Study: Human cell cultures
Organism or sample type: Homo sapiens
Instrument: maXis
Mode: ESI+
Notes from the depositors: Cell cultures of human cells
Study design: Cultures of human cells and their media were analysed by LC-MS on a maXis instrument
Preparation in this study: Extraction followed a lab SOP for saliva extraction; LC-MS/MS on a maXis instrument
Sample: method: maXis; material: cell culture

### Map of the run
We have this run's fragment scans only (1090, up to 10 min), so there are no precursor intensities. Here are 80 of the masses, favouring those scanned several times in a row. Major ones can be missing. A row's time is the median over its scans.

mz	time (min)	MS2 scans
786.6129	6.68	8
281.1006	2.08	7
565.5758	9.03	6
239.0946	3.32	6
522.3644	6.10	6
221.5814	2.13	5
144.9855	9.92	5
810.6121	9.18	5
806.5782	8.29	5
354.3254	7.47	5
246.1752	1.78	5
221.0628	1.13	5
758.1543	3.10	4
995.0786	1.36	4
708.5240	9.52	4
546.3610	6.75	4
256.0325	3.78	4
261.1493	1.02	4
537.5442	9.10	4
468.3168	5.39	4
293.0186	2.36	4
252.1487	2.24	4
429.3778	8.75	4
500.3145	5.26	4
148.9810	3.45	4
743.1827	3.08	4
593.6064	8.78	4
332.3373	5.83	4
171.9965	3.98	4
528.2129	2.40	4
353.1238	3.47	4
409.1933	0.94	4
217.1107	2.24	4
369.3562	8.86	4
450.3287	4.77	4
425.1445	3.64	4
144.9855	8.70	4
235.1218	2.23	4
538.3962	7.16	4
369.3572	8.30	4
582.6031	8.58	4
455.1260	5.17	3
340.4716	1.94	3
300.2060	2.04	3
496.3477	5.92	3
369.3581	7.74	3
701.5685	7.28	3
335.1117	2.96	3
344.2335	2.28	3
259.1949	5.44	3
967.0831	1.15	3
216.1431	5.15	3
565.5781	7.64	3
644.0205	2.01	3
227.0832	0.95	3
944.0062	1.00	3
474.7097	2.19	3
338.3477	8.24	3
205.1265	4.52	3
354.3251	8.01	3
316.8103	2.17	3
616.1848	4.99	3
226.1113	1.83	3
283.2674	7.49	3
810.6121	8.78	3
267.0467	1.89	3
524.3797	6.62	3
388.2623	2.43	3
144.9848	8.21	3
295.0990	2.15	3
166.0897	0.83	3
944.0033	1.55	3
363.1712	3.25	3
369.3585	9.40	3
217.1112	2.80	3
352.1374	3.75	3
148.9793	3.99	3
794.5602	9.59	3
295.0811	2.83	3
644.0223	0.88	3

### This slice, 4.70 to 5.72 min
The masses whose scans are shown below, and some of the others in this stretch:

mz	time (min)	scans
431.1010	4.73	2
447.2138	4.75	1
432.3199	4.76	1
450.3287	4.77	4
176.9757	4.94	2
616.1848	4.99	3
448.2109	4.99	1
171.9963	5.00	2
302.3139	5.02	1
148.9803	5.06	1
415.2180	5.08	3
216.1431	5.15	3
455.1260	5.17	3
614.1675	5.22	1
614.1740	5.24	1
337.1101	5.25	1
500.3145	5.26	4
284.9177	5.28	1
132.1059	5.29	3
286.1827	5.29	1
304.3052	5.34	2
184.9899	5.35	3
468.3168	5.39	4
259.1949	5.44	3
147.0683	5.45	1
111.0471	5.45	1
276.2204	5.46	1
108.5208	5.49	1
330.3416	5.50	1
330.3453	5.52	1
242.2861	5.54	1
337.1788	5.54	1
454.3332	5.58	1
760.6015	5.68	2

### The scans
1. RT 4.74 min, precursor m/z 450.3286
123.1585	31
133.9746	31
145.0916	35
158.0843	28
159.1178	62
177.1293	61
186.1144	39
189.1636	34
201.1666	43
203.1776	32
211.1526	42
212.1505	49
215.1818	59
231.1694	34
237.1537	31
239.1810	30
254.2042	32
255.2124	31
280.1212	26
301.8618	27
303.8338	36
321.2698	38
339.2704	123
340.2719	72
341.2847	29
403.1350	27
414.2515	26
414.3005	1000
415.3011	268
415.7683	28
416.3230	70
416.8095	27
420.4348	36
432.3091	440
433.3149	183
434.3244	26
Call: Glycoursodeoxycholic acid, CC(CCC(=O)NCC(=O)O)C1CCC2C3C(O)CC4CC(O)CCC4(C)C3CCC12C or a close isomer (C26H43NO5, [M+H]+). Estimated probability 0.94. Likely class: Steroids and steroid derivatives.
Peak assignments:
- 159.1178: C12H15+
- 177.1293: C12H17O+
- 201.1666: C15H21+
- 215.1818: C16H23+
- 339.2704: C24H35O+
- 414.3005: C26H40NO3+ (loss of 2 H2O)
- 432.3091: C26H42NO4+ (loss of H2O)

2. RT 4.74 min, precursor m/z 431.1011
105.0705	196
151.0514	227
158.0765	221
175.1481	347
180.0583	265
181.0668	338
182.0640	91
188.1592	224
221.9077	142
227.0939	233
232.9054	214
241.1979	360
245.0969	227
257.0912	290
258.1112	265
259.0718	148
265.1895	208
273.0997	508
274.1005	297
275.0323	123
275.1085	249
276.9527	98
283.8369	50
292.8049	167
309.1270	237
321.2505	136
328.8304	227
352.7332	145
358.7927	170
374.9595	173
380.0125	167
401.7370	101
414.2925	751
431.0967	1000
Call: Tentative composition C25H19O5S+. This scan alone may not settle the call. Some main peaks are unassigned, so the spectrum may be mixed.

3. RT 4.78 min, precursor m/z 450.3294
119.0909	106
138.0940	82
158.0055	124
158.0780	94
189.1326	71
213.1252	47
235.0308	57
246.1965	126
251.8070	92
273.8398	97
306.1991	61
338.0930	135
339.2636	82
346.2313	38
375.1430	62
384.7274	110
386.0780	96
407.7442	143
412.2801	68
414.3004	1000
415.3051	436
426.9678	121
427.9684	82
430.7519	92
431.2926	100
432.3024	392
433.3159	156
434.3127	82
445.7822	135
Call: Composition C26H44NO5+; not identified further. This scan alone may not settle the call.

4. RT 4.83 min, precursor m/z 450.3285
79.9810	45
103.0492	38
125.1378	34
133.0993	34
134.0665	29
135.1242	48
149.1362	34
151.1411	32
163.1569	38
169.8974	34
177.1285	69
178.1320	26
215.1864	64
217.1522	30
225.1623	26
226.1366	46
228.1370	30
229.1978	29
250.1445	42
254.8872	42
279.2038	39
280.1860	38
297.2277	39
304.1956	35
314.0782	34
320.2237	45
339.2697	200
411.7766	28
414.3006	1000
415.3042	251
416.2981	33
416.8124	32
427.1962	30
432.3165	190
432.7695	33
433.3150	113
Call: Likely formula C26H43NO5 ([M+H]+, ion C26H44NO5+). Estimated probability 0.91. Likely class: Steroids and steroid derivatives.
Peak assignments:
- 177.1285: C12H17O+
- 250.1445: C14H20NO3+
- 320.2237: C19H30NO3+
- 339.2697: C24H35O+
- 414.3006: C26H40NO3+ (loss of 2 H2O)
- 432.3165: C26H42NO4+ (loss of H2O)
Possible structures for C26H43NO5 [M+H]+ (probability):
- glycodeoxycholic acid, CC(CCC(=O)NCC(=O)O)C1CCC2C3CCC4CC(O)CCC4(C)C3CC(O)C12C 29%
- Glycohyodeoxycholic acid, CC(CCC(=O)NCC(=O)O)C1CCC2C3CC(O)C4CC(O)CCC4(C)C3CCC12C 4%
- not listed 67%

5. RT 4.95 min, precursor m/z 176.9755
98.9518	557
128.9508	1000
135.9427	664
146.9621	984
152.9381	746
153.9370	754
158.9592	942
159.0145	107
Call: Reads as inorganic or metal-containing ion. This scan alone may not settle the call. Estimated probability 0.78.

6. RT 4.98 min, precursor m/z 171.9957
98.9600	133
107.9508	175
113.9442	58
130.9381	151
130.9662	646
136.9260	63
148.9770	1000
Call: Reads as inorganic or metal-containing ion. Estimated probability 0.80.

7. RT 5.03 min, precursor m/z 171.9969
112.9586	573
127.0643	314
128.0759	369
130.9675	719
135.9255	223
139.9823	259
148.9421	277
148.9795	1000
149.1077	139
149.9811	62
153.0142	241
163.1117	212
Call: Reads as inorganic or metal-containing ion. This scan alone may not settle the call. Estimated probability 0.78.

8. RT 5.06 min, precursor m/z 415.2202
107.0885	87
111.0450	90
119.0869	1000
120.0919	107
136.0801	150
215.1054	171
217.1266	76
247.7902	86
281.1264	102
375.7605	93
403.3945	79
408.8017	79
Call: Tentative composition C18H31N4O7+. The call may need more than this one scan. Estimated probability 0.64.
Peak assignments:
- 111.0450: C6H7O2+
- 119.0869: C9H11+
- 281.1264: C12H17N4O4+
Possible structures for C18H30N4O7 [M+H]+ (probability):
- CCC(C)C(NC(=O)C(CCC(=O)O)NC(=O)CNC(=O)C1CCCN1)C(=O)O (in silico) 5%
- CC(C)CC(NC(=O)C(CCC(=O)O)NC(=O)CNC(=O)C1CCCN1)C(=O)O (in silico) 5%
- not listed 90%

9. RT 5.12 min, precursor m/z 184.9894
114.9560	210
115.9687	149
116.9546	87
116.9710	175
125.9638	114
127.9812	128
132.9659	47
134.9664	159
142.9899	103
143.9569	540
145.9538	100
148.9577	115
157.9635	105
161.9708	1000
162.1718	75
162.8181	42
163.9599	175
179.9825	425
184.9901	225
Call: Reads as inorganic or metal-containing ion. This scan alone may not settle the call. Estimated probability 0.78.

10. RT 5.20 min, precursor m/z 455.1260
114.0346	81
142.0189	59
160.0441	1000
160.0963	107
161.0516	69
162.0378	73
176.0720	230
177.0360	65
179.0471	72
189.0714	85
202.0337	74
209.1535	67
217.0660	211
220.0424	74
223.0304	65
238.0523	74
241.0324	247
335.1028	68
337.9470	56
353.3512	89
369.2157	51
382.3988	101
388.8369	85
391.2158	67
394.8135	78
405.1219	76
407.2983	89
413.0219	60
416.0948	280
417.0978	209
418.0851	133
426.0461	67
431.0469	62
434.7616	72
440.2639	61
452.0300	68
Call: Likely Carfecillin, CC1(C)SC2C(NC(=O)C(C(=O)Oc3ccccc3)c3ccccc3)C(=O)N2C1C(=O)O or a close isomer (C23H22N2O6S, [M+H]+). This scan alone may not settle the call. Estimated probability 0.76.
Peak assignments:
- 142.0189: C2H8NO4S+
- 160.0441: C6H10NO2S+
- 160.0963: C7H14NO3+
- 162.0378: C9H8NS+
- 176.0720: C10H10NO2+
- 179.0471: C8H7N2O3+
- 241.0324: C14H9O2S+
- 335.1028: C19H15N2O4+

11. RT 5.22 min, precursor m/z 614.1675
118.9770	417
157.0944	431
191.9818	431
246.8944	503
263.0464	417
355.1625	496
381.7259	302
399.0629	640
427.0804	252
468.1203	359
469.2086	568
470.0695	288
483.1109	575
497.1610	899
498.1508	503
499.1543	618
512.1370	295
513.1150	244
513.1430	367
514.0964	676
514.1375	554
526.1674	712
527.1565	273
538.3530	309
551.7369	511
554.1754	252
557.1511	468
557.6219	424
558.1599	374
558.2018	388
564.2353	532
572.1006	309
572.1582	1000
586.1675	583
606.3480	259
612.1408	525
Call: Losses from the precursor: CO to 586.1675, C2H2O to 572.1582.

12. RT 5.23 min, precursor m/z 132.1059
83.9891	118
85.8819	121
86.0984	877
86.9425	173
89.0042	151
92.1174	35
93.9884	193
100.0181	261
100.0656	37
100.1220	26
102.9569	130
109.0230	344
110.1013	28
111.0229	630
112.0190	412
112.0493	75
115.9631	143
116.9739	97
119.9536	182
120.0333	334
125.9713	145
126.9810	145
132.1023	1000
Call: No annotation.

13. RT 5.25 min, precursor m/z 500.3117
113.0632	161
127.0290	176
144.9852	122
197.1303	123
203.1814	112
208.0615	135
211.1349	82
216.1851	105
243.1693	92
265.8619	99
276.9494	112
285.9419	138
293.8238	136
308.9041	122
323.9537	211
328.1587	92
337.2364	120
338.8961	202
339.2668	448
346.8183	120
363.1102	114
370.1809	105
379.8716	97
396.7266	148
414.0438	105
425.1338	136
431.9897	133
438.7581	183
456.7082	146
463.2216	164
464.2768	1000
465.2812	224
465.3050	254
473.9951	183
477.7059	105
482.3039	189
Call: Tentative composition C26H46NO6S+. This scan alone may not settle the call. Some main peaks are unassigned, so the spectrum may be mixed.

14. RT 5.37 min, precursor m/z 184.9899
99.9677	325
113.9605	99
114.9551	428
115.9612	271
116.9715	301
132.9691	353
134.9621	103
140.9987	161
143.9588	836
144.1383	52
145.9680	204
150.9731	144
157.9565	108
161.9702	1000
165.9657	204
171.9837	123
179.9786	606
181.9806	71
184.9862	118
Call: Reads as inorganic or metal-containing ion. Estimated probability 0.80.

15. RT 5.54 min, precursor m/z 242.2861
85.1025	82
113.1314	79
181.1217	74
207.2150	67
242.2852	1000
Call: Composition C16H36N+; not identified further. Estimated probability 1.00.
Peak assignments:
- 85.1025: C6H13+
- 113.1314: C8H17+
- 242.2852: precursor

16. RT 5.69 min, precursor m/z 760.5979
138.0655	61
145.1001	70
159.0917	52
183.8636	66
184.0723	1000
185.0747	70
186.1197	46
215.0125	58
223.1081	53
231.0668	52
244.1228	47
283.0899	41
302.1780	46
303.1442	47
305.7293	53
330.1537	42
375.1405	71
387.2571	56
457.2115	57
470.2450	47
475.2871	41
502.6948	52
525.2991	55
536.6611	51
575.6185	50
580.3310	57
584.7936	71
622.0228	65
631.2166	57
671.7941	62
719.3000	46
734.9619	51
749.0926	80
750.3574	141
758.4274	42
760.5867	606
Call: Tentatively the lipid PC 34:1 (C42H82NO8P, [M+H]+). This scan alone may not settle the call. Estimated probability 0.63.
Peak assignments:
- 145.1001: C11H13+
- 184.0723: C5H15NO4P+
- 223.1081: C9H20O4P+
- 231.0668: C13H11O4+
- 302.1780: C18H24NO3+
- 475.2871: C24H44O7P+
- 575.6185: C40H79O+
- 760.5867: precursor

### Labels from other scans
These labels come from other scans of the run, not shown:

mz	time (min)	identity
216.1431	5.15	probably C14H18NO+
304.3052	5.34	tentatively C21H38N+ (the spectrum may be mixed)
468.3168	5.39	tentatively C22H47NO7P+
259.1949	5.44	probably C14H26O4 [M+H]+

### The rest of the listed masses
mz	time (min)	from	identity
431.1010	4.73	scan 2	tentatively C25H19O5S+ (the spectrum may be mixed)
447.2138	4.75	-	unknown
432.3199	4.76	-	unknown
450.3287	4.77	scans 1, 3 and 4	Glycoursodeoxycholic acid or an isomer, C26H43NO5 [M+H]+
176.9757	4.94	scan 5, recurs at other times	probably an inorganic or metal-containing ion (perhaps background, or a peak's tail)
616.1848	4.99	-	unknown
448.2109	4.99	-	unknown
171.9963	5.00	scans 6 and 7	probably an inorganic or metal-containing ion
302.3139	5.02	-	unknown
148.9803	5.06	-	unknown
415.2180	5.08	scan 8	tentatively C18H31N4O7+
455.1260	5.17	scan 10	likely Carfecillin or an isomer, C23H22N2O6S [M+H]+
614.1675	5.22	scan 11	unknown
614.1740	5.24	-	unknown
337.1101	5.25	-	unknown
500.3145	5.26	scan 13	tentatively C26H46NO6S+ (the spectrum may be mixed)
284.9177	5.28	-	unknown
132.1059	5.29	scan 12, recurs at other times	unknown (perhaps background, or a peak's tail)
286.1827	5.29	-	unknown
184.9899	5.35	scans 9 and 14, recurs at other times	probably an inorganic or metal-containing ion (perhaps background, or a peak's tail)
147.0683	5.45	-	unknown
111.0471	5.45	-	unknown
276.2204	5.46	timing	probably [M+NH4]+ of the molecule that gives 259.1949 (C14H26O4)
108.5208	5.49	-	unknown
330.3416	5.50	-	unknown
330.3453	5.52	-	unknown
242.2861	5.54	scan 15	C16H36N+
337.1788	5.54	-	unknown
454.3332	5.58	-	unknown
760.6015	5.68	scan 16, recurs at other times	tentatively PC 34:1, C42H82NO8P [M+H]+ (perhaps background, or a peak's tail)

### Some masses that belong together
- At 5.44 min, 2 masses probably come from one molecule, C14H26O4: 259.1949 [M+H]+ and 276.2204 [M+NH4]+.